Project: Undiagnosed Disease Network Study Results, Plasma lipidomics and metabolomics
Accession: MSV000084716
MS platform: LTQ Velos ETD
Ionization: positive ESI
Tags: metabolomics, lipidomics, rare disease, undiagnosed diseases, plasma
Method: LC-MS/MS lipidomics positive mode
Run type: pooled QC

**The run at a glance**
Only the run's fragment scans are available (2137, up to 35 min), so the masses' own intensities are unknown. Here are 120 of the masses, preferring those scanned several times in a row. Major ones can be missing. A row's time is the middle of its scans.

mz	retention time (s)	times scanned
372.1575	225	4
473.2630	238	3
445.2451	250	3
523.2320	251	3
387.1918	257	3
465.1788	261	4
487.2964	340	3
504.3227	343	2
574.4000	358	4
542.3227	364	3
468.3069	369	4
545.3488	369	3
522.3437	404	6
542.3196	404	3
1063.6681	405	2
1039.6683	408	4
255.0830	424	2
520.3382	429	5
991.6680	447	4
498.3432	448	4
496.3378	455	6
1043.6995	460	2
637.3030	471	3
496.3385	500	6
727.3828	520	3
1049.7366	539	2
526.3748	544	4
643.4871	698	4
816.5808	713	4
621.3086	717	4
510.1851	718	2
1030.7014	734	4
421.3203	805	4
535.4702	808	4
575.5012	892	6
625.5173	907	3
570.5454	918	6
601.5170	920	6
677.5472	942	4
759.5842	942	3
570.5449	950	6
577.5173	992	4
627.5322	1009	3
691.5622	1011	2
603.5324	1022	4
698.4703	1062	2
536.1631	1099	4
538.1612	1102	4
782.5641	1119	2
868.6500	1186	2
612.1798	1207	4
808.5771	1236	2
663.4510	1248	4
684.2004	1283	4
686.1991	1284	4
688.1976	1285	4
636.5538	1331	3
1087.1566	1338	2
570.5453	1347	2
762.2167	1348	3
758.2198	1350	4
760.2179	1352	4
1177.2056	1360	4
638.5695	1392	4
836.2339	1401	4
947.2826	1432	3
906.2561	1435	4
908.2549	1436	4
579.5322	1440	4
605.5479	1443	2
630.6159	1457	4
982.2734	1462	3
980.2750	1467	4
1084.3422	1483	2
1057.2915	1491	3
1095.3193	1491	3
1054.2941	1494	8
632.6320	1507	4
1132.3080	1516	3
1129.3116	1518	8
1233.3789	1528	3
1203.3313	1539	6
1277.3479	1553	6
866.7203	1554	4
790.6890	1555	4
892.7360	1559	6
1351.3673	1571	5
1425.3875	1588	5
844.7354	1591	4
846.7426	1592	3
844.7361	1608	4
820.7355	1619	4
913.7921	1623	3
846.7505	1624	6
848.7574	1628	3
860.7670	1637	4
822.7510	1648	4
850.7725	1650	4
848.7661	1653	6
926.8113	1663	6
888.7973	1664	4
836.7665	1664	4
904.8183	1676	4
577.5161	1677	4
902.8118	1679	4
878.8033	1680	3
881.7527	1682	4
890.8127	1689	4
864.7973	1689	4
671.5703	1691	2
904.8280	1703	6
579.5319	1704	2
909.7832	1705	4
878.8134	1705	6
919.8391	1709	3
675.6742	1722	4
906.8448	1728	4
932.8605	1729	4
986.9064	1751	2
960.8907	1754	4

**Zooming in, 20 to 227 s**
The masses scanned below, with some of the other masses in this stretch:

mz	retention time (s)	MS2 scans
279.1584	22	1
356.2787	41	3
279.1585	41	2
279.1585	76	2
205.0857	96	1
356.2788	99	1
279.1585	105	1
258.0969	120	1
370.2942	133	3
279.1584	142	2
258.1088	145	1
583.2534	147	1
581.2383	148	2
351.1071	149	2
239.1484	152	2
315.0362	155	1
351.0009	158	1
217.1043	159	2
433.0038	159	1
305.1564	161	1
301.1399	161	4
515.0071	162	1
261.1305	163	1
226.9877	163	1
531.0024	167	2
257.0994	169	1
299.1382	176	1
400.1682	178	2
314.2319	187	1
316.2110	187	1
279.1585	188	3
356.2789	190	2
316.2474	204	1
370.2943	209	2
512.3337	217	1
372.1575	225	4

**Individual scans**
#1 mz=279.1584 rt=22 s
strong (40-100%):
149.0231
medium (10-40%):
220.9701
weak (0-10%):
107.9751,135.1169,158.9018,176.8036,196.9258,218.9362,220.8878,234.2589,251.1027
Ion C16H23O4+, likely [M+H]+ of C16H22O4; structure open. Class: Benzene and substituted derivatives.
Fragment ions:
149.0231 C8H5O3+

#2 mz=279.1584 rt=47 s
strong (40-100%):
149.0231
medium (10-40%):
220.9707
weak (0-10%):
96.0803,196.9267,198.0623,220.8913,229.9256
Ion C16H23O4+, likely [M+H]+ of C16H22O4; structure open. Class: Benzene and substituted derivatives.
Fragment ions:
149.0231 C8H5O3+

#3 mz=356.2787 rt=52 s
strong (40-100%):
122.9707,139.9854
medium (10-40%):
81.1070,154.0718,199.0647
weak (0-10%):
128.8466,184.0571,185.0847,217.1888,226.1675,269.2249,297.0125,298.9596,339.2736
Ion formula probably C20H38NO4+. A better scan would help confirm this. Much of the strong signal is not assigned to this ion.

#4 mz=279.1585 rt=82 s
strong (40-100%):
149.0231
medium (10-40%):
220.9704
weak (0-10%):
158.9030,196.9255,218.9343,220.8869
Ion C16H23O4+, likely [M+H]+ of C16H22O4; structure open. Class: Benzene and substituted derivatives.
Fragment ions:
149.0231 C8H5O3+

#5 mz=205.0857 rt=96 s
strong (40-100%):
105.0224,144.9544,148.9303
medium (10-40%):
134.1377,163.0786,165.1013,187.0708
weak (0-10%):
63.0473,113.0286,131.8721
Reads as siloxane background ion. A better scan would help confirm this.

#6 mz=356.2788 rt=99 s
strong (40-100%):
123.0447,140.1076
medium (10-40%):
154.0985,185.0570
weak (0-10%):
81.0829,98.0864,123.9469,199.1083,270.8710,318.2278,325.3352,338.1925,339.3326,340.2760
Ion formula probably C20H38NO4+.
Fragment ions:
123.0447 C7H7O2+
140.1076 C8H14NO+

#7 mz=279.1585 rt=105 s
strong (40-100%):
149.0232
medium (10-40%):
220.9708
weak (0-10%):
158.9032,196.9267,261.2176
Ion C16H23O4+, likely [M+H]+ of C16H22O4; structure open. Class: Benzene and substituted derivatives.
Fragment ions:
149.0232 C8H5O3+

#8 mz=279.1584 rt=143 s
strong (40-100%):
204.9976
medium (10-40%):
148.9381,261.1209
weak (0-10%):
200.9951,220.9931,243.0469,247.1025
Ion formula probably C16H23O4+. A better scan would help confirm this. Much of the strong signal is not assigned to this ion.

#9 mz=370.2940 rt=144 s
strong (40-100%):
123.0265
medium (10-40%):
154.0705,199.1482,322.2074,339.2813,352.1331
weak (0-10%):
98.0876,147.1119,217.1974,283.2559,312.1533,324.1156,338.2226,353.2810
Ion formula probably C21H40NO4+. Much of the strong signal is not assigned to this ion.

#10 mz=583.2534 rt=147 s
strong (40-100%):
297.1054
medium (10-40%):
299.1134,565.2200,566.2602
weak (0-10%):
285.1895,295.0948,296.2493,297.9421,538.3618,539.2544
Ion formula probably C33H35N4O6+. A better scan would help confirm this.

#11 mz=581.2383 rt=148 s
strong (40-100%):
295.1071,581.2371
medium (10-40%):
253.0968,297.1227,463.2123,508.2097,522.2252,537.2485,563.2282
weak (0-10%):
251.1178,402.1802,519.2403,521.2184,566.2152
Ion C33H33N4O6+, likely [M+H]+ of C33H32N4O6; structure open. Class: Tetrapyrroles and derivatives.
Fragment ions:
251.1178 C16H15N2O+
253.0968 C15H13N2O2+
295.1071 C17H15N2O3+
297.1227 C17H17N2O3+
402.1802 C24H24N3O3+
519.2403 C32H31N4O3+ (loss of CH2O3)
521.2184 C31H29N4O4+ (loss of C2H4O2)
537.2485 C32H33N4O4+ (loss of CO2)
563.2282 C33H31N4O5+ (loss of H2O)
566.2152 C32H30N4O6+•
581.2371 C33H33N4O6+ precursor

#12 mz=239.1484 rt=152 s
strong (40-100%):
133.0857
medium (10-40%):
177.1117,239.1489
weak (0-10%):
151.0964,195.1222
pentaethylene glycol, OCCOCCOCCOCCOCCO; C10H22O6, [M+H]+. No standard was run. Class: Organooxygen compounds.
Fragment ions:
133.0857 C6H13O3+
151.0964 C6H15O4+ (loss of C4H8O2)
177.1117 C8H17O4+ (loss of C2H6O2)
195.1222 C8H19O5+ (loss of C2H4O)
239.1489 C10H23O6+ precursor
Candidates for C10H22O6 [M+H]+, with the chance of each:
pentaethylene glycol, OCCOCCOCCOCCOCCO (0.93)
none of these (0.07)

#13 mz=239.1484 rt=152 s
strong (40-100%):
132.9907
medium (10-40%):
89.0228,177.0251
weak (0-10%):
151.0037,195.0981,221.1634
Ion formula C10H23O6+; adduct and structure open. A better scan would help confirm this. Much of the strong signal is not assigned to this ion.

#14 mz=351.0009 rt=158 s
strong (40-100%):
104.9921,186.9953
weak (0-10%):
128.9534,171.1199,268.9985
Probably not a sample metabolite as such: salt cluster ion, C8H12O8Na5+.

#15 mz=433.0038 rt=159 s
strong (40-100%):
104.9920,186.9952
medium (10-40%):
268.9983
Probably not a sample metabolite as such: salt cluster ion, C10H15O10Na6+.

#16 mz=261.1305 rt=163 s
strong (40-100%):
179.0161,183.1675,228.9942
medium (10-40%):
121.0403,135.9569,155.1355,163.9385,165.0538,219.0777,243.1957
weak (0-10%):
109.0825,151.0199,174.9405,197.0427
Ion formula probably C10H22NaO6+. This ion alone may not settle the call. Much of the strong signal is not assigned to this ion.

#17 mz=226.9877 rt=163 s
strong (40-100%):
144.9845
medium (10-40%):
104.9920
Probably not a sample metabolite as such: salt cluster ion, C4H7O5Na4+.

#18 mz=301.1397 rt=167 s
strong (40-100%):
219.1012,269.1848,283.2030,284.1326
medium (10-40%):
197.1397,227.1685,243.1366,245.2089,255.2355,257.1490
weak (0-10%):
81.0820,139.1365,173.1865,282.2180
Ion formula probably C16H22NaO4+. A better scan would help confirm this. Much of the strong signal is not assigned to this ion.

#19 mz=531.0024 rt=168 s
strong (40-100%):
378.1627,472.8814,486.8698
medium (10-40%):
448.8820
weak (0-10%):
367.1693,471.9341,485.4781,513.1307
Reads as inorganic or metal-containing ion. A better scan would help confirm this.

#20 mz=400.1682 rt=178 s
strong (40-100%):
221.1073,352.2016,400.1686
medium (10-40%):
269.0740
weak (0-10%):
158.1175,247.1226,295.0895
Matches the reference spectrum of Quetiapine Sulfoxide. Formula C21H25N3O3S, ion [M+H]+, structure O=S1c2ccccc2N=C(N2CCN(CCOCCO)CC2)c2ccccc21. (Organoheterocyclic compounds > Benzothiazepines).
Fragment ions:
158.1175 C8H16NO2+
221.1073 C15H13N2+
247.1226 C17H15N2+
269.0740 C15H13N2OS+
295.0895 C17H15N2OS+
352.2016 C21H26N3O2+ (loss of OS)
400.1686 C21H26N3O3S+ precursor

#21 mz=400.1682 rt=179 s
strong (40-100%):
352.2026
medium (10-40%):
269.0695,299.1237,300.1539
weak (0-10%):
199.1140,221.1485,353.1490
[M+H]+ of C21H25N3O3S; a weak lead is Quetiapine Sulfoxide, [O-][S+]1c2ccccc2N=C(N2CCN(CCOCCO)CC2)c2ccccc21 or something close to it.
Fragment ions:
199.1140 C11H19OS+
300.1539 C19H24OS+•
352.2026 C21H26N3O2+ (loss of OS)
Candidates for C21H25N3O3S [M+H]+, with the chance of each:
Quetiapine Sulfoxide, [O-][S+]1c2ccccc2N=C(N2CCN(CCOCCO)CC2)c2ccccc21 (0.26)
none of these (0.74)

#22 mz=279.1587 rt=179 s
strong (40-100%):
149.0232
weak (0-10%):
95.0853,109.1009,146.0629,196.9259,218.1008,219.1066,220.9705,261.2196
Ion C16H23O4+, likely [M+H]+ of C16H22O4; structure open. Class: Benzene and substituted derivatives.
Fragment ions:
95.0853 C7H11+
109.1009 C8H13+
149.0232 C8H5O3+

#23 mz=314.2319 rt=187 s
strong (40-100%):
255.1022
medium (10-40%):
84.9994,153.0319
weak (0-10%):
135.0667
Ion formula probably C17H32NO4+. A better scan would help confirm this. Much of the strong signal is not assigned to this ion.

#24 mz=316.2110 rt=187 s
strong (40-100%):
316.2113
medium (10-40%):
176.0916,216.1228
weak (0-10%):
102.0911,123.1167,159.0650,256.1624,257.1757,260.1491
Tentatively COC(=O)CCC(=O)OCCN1C(C)(C)CC(O)CC1(C)C (C16H29NO5, [M+H]+).
Fragment ions:
102.0911 C5H12NO+
123.1167 C9H15+
159.0650 C7H11O4+
176.0916 C7H14NO4+
216.1228 C10H18NO4+
260.1491 C12H22NO5+ (loss of C4H8)
316.2113 C16H30NO5+ precursor
Candidates for C16H29NO5 [M+H]+, with the chance of each:
COC(=O)CCC(=O)OCCN1C(C)(C)CC(O)CC1(C)C (0.64)
C=C(CC(=O)OC)OOCCN1C(C)(C)CC(O)CC1(C)C (0.06)
COC(=O)CCC(=O)OCCN1C(C)(C)CCC(O)C1(C)C (0.03)
none of these (0.27)

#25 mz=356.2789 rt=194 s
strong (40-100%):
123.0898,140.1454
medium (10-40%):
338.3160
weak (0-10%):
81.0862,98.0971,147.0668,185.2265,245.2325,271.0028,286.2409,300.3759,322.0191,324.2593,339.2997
Ion formula probably C20H38NO4+. A better scan would help confirm this. Much of the strong signal is not assigned to this ion.

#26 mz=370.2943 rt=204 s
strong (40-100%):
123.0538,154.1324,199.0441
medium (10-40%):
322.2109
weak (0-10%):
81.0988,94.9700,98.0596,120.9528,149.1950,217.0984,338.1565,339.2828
Ion formula probably C21H40NO4+. A better scan would help confirm this.

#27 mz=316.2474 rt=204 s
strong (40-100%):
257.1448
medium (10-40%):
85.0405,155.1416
Ion formula probably C17H34NO4+. A better scan would help confirm this. Much of the strong signal is not assigned to this ion.

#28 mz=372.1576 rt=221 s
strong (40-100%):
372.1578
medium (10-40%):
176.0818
Trazodone, O=c1n(CCCN2CCN(c3cccc(Cl)c3)CC2)nc2ccccn12; C19H22ClN5O, [M+H]+. No standard was run. Class: Diazinanes.
Fragment ions:
176.0818 C9H10N3O+
372.1578 C19H23ClN5O+ precursor
Candidates for C19H22ClN5O [M+H]+, with the chance of each:
Trazodone, O=c1n(CCCN2CCN(c3cccc(Cl)c3)CC2)nc2ccccn12 (0.97)
none of these (0.03)

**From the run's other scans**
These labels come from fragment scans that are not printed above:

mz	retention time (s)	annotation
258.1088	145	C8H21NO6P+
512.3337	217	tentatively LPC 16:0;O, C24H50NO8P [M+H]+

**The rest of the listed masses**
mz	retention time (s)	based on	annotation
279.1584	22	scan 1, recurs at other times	probably C16H22O4 [M+H]+ (perhaps background, or a peak's tail)
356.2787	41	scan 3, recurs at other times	tentatively C20H38NO4+ (the spectrum may be mixed) (perhaps background, or a peak's tail)
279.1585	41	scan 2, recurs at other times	probably C16H22O4 [M+H]+ (perhaps background, or a peak's tail)
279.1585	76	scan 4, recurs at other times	probably C16H22O4 [M+H]+ (perhaps background, or a peak's tail)
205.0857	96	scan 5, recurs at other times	probably a siloxane background ion (perhaps background, or a peak's tail)
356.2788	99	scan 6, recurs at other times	tentatively C20H38NO4+ (perhaps background, or a peak's tail)
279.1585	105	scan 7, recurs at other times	probably C16H22O4 [M+H]+ (perhaps background, or a peak's tail)
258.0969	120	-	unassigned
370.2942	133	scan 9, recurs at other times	tentatively C21H40NO4+ (the spectrum may be mixed) (perhaps background, or a peak's tail)
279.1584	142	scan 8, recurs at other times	tentatively C16H23O4+ (the spectrum may be mixed) (perhaps background, or a peak's tail)
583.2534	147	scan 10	tentatively C33H35N4O6+
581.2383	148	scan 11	probably C33H32N4O6 [M+H]+
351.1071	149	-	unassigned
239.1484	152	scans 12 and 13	pentaethylene glycol, C10H22O6 [M+H]+, usually a lab contaminant
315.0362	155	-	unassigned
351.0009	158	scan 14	probably a salt cluster ion
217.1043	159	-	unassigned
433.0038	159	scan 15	probably a salt cluster ion
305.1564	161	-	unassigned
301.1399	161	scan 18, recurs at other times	tentatively C16H22NaO4+ (the spectrum may be mixed) (perhaps background, or a peak's tail)
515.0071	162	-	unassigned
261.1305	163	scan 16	tentatively C10H22NaO6+ (the spectrum may be mixed)
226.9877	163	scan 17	probably a salt cluster ion
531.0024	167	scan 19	probably an inorganic or metal-containing ion
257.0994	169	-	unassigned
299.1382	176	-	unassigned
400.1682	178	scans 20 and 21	putatively Quetiapine Sulfoxide, C21H25N3O3S [M+H]+
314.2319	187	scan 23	tentatively C17H32NO4+ (the spectrum may be mixed)
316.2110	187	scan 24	tentatively COC(=O)CCC(=O)OCCN1C(C)(C)CC(O)CC1(C)C, C16H29NO5 [M+H]+, usually a lab contaminant
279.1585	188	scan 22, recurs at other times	probably C16H22O4 [M+H]+ (perhaps background, or a peak's tail)
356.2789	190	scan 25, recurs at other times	tentatively C20H38NO4+ (the spectrum may be mixed) (perhaps background, or a peak's tail)
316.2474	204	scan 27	tentatively C17H34NO4+ (the spectrum may be mixed)
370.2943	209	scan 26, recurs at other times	tentatively C21H40NO4+ (perhaps background, or a peak's tail)
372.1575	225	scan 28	Trazodone, C19H22ClN5O [M+H]+